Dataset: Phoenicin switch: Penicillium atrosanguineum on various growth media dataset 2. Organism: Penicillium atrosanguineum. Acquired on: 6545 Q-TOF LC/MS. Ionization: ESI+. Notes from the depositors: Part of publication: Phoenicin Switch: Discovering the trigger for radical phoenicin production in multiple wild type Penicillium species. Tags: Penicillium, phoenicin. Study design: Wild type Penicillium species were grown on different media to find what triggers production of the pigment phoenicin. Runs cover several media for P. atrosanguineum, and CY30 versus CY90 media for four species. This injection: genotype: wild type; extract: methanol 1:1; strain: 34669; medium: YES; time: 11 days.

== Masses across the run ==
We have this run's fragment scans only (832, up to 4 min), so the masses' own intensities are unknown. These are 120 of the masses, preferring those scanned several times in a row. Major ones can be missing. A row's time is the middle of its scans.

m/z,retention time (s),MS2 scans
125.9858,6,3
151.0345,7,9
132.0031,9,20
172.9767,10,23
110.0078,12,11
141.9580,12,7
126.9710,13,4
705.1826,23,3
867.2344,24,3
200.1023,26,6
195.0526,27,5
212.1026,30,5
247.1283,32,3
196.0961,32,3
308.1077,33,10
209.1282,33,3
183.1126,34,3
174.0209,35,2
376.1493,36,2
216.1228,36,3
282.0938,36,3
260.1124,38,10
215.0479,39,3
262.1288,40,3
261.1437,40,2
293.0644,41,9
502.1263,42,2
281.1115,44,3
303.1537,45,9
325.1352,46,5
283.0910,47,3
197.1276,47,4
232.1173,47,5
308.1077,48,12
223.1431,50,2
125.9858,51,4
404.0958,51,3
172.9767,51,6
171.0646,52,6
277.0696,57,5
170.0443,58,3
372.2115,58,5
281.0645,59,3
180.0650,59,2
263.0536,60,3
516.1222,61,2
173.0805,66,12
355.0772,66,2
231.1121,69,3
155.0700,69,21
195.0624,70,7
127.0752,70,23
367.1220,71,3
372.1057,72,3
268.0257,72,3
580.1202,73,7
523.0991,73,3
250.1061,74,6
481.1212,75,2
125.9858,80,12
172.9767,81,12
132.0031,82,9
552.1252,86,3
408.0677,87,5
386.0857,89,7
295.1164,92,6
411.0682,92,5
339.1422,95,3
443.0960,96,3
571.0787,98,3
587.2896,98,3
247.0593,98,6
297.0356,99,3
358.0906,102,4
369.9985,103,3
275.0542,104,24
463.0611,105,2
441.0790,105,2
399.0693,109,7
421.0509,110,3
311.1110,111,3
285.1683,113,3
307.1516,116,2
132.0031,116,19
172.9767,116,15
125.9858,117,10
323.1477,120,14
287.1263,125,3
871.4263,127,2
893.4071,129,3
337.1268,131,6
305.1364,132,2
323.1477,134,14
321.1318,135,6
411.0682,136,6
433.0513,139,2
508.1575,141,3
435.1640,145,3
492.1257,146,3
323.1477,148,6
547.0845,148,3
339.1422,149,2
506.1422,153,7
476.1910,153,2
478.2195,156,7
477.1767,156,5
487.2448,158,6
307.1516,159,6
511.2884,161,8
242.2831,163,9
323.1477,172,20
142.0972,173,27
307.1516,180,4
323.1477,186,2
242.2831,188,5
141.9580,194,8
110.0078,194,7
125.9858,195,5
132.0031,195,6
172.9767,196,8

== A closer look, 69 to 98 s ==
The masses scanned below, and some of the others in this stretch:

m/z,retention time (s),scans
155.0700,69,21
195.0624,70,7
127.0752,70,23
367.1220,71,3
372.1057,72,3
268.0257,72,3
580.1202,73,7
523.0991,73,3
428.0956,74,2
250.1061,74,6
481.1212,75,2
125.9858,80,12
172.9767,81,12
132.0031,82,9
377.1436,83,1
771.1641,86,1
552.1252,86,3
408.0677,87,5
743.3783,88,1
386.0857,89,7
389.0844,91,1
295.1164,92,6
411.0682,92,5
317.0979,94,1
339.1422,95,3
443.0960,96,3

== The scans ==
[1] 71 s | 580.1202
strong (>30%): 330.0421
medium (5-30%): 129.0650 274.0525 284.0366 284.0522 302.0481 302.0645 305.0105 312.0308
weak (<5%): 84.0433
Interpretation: Likely formula C24H25N3O12S ([M+H]+, ion C24H26N3O12S+). Likely class: Carboxylic acids and derivatives.
Peak formulas, by exact mass:
- 129.0650: C5H9N2O2+
- 84.0433: C4H6NO+

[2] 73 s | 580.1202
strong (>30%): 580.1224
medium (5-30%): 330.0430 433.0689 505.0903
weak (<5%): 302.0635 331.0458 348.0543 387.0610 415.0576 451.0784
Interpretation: Likely formula C24H25N3O12S ([M+H]+, ion C24H26N3O12S+). A better scan would help confirm this.
Peak formulas, by exact mass:
- 580.1224: C24H26N3O12S+ (precursor)
- 505.0903: C22H21N2O10S+ loss of C2H5NO2
- 451.0784: C19H19N2O9S+

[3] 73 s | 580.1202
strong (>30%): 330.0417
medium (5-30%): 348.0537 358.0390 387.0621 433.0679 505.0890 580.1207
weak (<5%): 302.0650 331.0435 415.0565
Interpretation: Likely formula C24H25N3O12S ([M+H]+, ion C24H26N3O12S+). A better scan would help confirm this.
Peak formulas, by exact mass:
- 580.1207: C24H26N3O12S+ (precursor)
- 505.0890: C22H21N2O10S+ loss of C2H5NO2

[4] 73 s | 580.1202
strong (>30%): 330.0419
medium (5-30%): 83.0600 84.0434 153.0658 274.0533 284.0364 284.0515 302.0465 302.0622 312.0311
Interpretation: Likely formula C24H25N3O12S ([M+H]+, ion C24H26N3O12S+). Likely class: Carboxylic acids and derivatives.
Peak formulas, by exact mass:
- 153.0658: C7H9N2O2+
- 84.0434: C4H6NO+
- 83.0600: C4H7N2+

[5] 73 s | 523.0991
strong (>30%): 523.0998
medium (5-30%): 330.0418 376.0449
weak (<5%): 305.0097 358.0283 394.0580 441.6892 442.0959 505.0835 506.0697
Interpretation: Losses from the precursor: NH3 to 506.0697, C5H7NO3 to 394.0580. Ranked ion formulas (unconfirmed): C26H23N2O6S2+ 0.10. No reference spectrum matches.

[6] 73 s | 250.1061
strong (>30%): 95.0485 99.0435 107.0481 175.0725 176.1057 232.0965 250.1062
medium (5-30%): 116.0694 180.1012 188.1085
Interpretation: Likely formula C13H15NO4 ([M+H]+, ion C13H16NO4+).
Peak formulas, by exact mass:
- 250.1062: C13H16NO4+ (precursor)
- 232.0965: C13H14NO3+ loss of H2O
- 188.1085: C12H14NO+ loss of CH2O3
- 180.1012: C10H14NO2+ loss of C3H2O2
- 176.1057: C11H14NO+ loss of C2H2O3
- 116.0694: C5H10NO2+
- 107.0481: C7H7O+
- 99.0435: C5H7O2+
- 95.0485: C6H7O+

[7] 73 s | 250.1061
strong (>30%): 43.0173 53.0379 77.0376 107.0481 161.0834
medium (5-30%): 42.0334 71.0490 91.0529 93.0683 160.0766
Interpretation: Tentative composition C13H16NO4+.
Peak formulas, by exact mass:
- 160.0766: C10H10NO+ loss of C3H6O3
- 107.0481: C7H7O+
- 93.0683: C7H9+
- 91.0529: C7H7+
- 77.0376: C6H5+
- 71.0490: C4H7O+
- 53.0379: C4H5+
- 43.0173: C2H3O+
- 42.0334: C2H4N+

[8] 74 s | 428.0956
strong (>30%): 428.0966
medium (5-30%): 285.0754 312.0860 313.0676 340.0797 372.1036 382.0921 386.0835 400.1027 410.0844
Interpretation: Tentative composition C21H18NO9+.
Peak formulas, by exact mass:
- 428.0966: C21H18NO9+ (precursor)
- 410.0844: C21H16NO8+ loss of H2O
- 400.1027: C20H18NO8+ loss of CO
- 386.0835: C19H16NO8+ loss of C2H2O
- 382.0921: C20H16NO7+ loss of CH2O2
- 372.1036: C19H18NO7+ loss of C2O2
- 340.0797: C18H14NO6+ loss of C3H4O3
- 313.0676: C17H13O6+
- 312.0860: C17H14NO5+
- 285.0754: C16H13O5+

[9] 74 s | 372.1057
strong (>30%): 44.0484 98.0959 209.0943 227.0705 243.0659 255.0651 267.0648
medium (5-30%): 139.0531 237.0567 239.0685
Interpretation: Tentative composition C19H18NO7+.
Peak formulas, by exact mass:
- 267.0648: C16H11O4+
- 255.0651: C15H11O4+
- 243.0659: C14H11O4+
- 239.0685: C15H11O3+
- 227.0705: C14H11O3+
- 209.0943: C15H13O+
- 139.0531: C11H7+
- 44.0484: C2H6N+

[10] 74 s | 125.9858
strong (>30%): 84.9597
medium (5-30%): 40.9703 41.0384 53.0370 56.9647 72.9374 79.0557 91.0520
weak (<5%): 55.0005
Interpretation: Likely inorganic or metal-containing ion.

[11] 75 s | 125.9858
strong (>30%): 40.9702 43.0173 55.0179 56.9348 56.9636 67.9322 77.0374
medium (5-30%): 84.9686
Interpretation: Likely inorganic or metal-containing ion. A better scan would help confirm this.

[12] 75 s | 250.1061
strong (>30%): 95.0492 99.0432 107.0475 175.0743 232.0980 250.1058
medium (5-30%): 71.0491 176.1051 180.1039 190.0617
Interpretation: The ion is C13H16NO4+.
Peak formulas, by exact mass:
- 250.1058: C13H16NO4+ (precursor)
- 232.0980: C13H14NO3+ loss of H2O
- 176.1051: C11H14NO+ loss of C2H2O3
- 175.0743: C11H11O2+ loss of C2H5NO2
- 107.0475: C7H7O+
- 99.0432: C5H7O2+
- 95.0492: C6H7O+
- 71.0491: C4H7O+

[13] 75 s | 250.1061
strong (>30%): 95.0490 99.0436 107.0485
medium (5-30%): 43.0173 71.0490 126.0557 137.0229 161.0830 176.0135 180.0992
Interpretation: Tentative composition C13H16NO4+.
Peak formulas, by exact mass:
- 137.0229: C7H5O3+
- 126.0557: C6H8NO2+
- 107.0485: C7H7O+
- 99.0436: C5H7O2+
- 95.0490: C6H7O+
- 71.0490: C4H7O+
- 43.0173: C2H3O+

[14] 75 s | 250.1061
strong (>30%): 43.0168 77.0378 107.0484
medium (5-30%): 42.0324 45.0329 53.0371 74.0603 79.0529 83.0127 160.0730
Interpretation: Tentative composition C13H16NO4+. A better scan would help confirm this.
Peak formulas, by exact mass:
- 107.0484: C7H7O+
- 83.0127: C4H3O2+
- 79.0529: C6H7+
- 77.0378: C6H5+
- 74.0603: C3H8NO+
- 53.0371: C4H5+
- 45.0329: C2H5O+
- 43.0168: C2H3O+
- 42.0324: C2H4N+

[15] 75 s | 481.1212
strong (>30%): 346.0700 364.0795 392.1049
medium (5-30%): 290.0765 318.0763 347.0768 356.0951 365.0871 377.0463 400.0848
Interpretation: Ranked ion formulas (unconfirmed): C19H21N4O11+ 0.09. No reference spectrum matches.

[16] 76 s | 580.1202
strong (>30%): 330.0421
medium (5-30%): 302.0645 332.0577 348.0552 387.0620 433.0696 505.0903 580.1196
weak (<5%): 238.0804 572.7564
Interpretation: Likely formula C24H25N3O12S ([M+H]+, ion C24H26N3O12S+). A better scan would help confirm this.
Peak formulas, by exact mass:
- 580.1196: C24H26N3O12S+ (precursor)
- 505.0903: C22H21N2O10S+ loss of C2H5NO2
- 238.0804: C10H12N3O4+

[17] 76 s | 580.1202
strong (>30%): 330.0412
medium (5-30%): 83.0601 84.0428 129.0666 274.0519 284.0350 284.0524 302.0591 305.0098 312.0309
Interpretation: Likely formula C24H25N3O12S ([M+H]+, ion C24H26N3O12S+). Likely class: Carboxylic acids and derivatives.
Peak formulas, by exact mass:
- 129.0666: C5H9N2O2+
- 84.0428: C4H6NO+
- 83.0601: C4H7N2+

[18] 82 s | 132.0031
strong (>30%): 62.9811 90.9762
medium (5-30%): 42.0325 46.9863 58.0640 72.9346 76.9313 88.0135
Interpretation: Likely inorganic or metal-containing ion.

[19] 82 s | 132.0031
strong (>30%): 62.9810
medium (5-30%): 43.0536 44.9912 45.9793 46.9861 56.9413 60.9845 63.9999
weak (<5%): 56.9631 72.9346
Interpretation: Likely inorganic or metal-containing ion.

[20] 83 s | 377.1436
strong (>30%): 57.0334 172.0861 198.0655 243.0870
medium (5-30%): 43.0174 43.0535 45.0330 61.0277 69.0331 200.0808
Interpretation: C17H20N4O6, seen as [M+H]+. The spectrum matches Riboflavin, Cc1cc2nc3c(=O)[nH]c(=O)nc-3n(CC(O)C(O)C(O)CO)c2cc1C (MSI level 2).
Peak formulas, by exact mass:
- 200.0808: C11H10N3O+
- 198.0655: C11H8N3O+
- 172.0861: C10H10N3+
- 69.0331: C4H5O+
- 61.0277: C2H5O2+
- 57.0334: C3H5O+
- 45.0330: C2H5O+
- 43.0535: C3H7+
- 43.0174: C2H3O+

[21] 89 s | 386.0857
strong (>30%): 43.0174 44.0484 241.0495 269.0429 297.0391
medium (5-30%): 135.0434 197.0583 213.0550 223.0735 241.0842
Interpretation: Likely metal adduct ion.

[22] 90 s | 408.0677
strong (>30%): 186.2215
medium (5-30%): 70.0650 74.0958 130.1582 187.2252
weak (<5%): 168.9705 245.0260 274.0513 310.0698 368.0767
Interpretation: Tentative composition C19H15NNaO8+. This ion alone may not settle the call. Much of the strong signal is not assigned to this ion.

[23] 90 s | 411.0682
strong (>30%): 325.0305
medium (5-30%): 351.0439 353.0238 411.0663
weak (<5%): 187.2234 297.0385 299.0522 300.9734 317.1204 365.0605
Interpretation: Likely formula C19H16O9 ([M+Na]+, ion C19H16NaO9+). This ion alone may not settle the call.
Peak formulas, by exact mass:
- 411.0663: C19H16NaO9+ (precursor)
- 353.0238: C16H10NaO8+ loss of C3H6O
- 351.0439: C17H12NaO7+ loss of C2H4O2

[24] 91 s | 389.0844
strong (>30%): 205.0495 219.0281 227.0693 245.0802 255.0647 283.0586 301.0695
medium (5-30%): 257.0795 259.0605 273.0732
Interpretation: Comes out with scan 23, and the two masses fit one molecule, C19H16O9, as [M+Na]+ there and [M+H]+ here. The ion is then C19H17O9+.
Peak formulas, by exact mass:
- 301.0695: C16H13O6+ loss of C3H4O3
- 283.0586: C16H11O5+
- 273.0732: C15H13O5+
- 259.0605: C14H11O5+
- 257.0795: C15H13O4+
- 255.0647: C15H11O4+
- 245.0802: C14H13O4+
- 227.0693: C14H11O3+
- 219.0281: C11H7O5+
- 205.0495: C11H9O4+

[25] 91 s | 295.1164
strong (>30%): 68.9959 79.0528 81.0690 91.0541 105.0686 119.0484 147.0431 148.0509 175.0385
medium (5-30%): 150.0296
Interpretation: Tentative composition C15H19O6+. A better scan would help confirm this.
Peak formulas, by exact mass:
- 175.0385: C10H7O3+
- 147.0431: C9H7O2+
- 119.0484: C8H7O+
- 105.0686: C8H9+
- 91.0541: C7H7+
- 81.0690: C6H9+
- 79.0528: C6H7+
- 68.9959: C3HO2+

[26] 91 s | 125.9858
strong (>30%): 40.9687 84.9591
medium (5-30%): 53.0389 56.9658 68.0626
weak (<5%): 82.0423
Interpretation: Likely inorganic or metal-containing ion.

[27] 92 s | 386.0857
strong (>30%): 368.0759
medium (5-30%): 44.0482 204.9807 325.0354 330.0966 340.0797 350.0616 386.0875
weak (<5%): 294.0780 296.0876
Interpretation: Tentative composition C19H16NO8+.
Peak formulas, by exact mass:
- 386.0875: C19H16NO8+ (precursor)
- 368.0759: C19H14NO7+ loss of H2O
- 350.0616: C19H12NO6+ loss of 2 H2O
- 340.0797: C18H14NO6+ loss of CH2O2
- 330.0966: C17H16NO6+ loss of C2O2
- 325.0354: C17H9O7+ loss of C2H7NO
- 294.0780: C17H12NO4+ loss of C2H4O4
- 44.0482: C2H6N+

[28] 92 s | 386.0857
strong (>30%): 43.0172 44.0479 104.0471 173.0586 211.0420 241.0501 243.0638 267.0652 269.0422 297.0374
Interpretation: Tentative composition C19H16NO8+. A better scan would help confirm this.
Peak formulas, by exact mass:
- 297.0374: C16H9O6+ loss of C3H7NO2
- 269.0422: C15H9O5+
- 267.0652: C16H11O4+
- 243.0638: C14H11O4+
- 241.0501: C14H9O4+
- 173.0586: C11H9O2+
- 44.0479: C2H6N+
- 43.0172: C2H3O+

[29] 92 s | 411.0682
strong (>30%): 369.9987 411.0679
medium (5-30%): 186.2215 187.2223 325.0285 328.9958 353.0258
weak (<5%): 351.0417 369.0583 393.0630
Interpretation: The ion is C19H16NaO9+. This ion alone may not settle the call.

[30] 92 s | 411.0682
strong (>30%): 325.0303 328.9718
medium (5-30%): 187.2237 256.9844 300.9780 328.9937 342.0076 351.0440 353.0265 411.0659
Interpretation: Likely formula C19H16O9 ([M+Na]+, ion C19H16NaO9+). This ion alone may not settle the call.
Peak formulas, by exact mass:
- 411.0659: C19H16NaO9+ (precursor)
- 351.0440: C17H12NaO7+ loss of C2H4O2

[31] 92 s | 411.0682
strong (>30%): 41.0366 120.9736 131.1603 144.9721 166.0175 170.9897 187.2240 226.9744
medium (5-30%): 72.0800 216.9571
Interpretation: By mass alone: 72.0800 C4H10N+, 41.0366 C3H5+. No formula scored well. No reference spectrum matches.

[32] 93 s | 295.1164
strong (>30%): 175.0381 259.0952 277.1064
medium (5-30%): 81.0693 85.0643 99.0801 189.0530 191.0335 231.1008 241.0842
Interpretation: Tentative composition C15H19O6+. A better scan would help confirm this.
Structure candidates for C15H18O6 [M+H]+, most likely first:
- 25% Tutin, C=C(C)C1C2OC(=O)C1C1(O)C3OC3C3(CO3)C1(C)C2O
- 75% none of these
Peak formulas, by exact mass:
- 277.1064: C15H17O5+ loss of H2O
- 259.0952: C15H15O4+ loss of 2 H2O
- 241.0842: C15H13O3+ loss of 3 H2O
- 231.1008: C14H15O3+ loss of CH2O2 + H2O
- 191.0335: C10H7O4+
- 189.0530: C11H9O3+
- 175.0381: C10H7O3+
- 99.0801: C6H11O+
- 85.0643: C5H9O+
- 81.0693: C6H9+

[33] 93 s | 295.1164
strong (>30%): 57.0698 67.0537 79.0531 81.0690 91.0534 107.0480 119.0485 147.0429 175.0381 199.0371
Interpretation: Tentative composition C15H19O6+. A better scan would help confirm this.
Structure candidates for C15H18O6 [M+H]+, most likely first:
- 25% Tutin, C=C(C)C1C2OC(=O)C1C1(O)C3OC3C3(CO3)C1(C)C2O
- 75% none of these
Peak formulas, by exact mass:
- 199.0371: C12H7O3+
- 175.0381: C10H7O3+
- 147.0429: C9H7O2+
- 119.0485: C8H7O+
- 107.0480: C7H7O+
- 91.0534: C7H7+
- 81.0690: C6H9+
- 79.0531: C6H7+
- 67.0537: C5H7+
- 57.0698: C4H9+

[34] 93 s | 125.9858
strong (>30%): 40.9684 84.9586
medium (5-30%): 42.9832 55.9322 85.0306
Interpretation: Likely inorganic or metal-containing ion. A better scan would help confirm this.

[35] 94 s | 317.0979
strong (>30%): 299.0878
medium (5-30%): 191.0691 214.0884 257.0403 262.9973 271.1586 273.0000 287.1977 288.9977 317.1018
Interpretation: Likely formula C15H18O6 ([M+Na]+, ion C15H18NaO6+). This ion alone may not settle the call.
Peak formulas, by exact mass:
- 317.1018: C15H18NaO6+ (precursor)
- 299.0878: C15H16NaO5+ loss of H2O
- 257.0403: C12H10NaO5+ loss of C3H8O

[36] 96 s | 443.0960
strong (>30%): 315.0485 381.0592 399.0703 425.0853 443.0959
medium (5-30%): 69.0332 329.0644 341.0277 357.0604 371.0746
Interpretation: Likely formula C22H18O10 ([M+H]+, ion C22H19O10+).
Peak formulas, by exact mass:
- 443.0959: C22H19O10+ (precursor)
- 425.0853: C22H17O9+ loss of H2O
- 399.0703: C20H15O9+ loss of C2H4O
- 381.0592: C20H13O8+ loss of C2H6O2
- 371.0746: C19H15O8+ loss of C3H4O2
- 357.0604: C18H13O8+ loss of C4H6O2
- 341.0277: C17H9O8+
- 329.0644: C17H13O7+
- 315.0485: C16H11O7+
- 69.0332: C4H5O+

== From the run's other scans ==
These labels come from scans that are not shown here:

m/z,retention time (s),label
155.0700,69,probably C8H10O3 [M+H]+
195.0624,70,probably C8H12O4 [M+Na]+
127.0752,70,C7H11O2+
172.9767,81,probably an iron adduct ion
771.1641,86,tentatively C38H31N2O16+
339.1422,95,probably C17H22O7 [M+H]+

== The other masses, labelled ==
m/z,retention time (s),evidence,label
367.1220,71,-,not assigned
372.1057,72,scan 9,tentatively C19H18NO7+
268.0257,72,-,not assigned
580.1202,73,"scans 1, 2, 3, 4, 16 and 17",probably C24H25N3O12S [M+H]+
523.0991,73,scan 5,not assigned
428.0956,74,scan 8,tentatively C21H18NO9+
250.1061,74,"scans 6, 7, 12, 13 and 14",probably C13H15NO4 [M+H]+
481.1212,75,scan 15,not assigned
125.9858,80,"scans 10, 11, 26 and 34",probably an inorganic or metal-containing ion
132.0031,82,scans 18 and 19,probably an inorganic or metal-containing ion
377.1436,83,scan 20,"putatively Riboflavin, C17H20N4O6 [M+H]+"
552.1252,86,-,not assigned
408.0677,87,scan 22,tentatively C19H15NNaO8+ (the spectrum may be mixed)
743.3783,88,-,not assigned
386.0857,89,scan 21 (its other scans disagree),probably a metal adduct ion
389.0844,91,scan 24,probably C19H16O9 [M+H]+
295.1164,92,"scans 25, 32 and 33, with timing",probably [M+H]+ of the molecule that gives 317.0979 (C15H18O6)
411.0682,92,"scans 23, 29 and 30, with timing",probably [M+Na]+ of the molecule that gives 389.0844 (C19H16O9)
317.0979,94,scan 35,probably C15H18O6 [M+Na]+
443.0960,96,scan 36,probably C22H18O10 [M+H]+

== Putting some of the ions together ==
- At 91 s, 2 masses probably come from one molecule, C19H16O9: 389.0844 [M+H]+ and 411.0682 [M+Na]+.
- At 94 s, 2 masses probably come from one molecule, C15H18O6: 317.0979 [M+Na]+ and 295.1164 [M+H]+.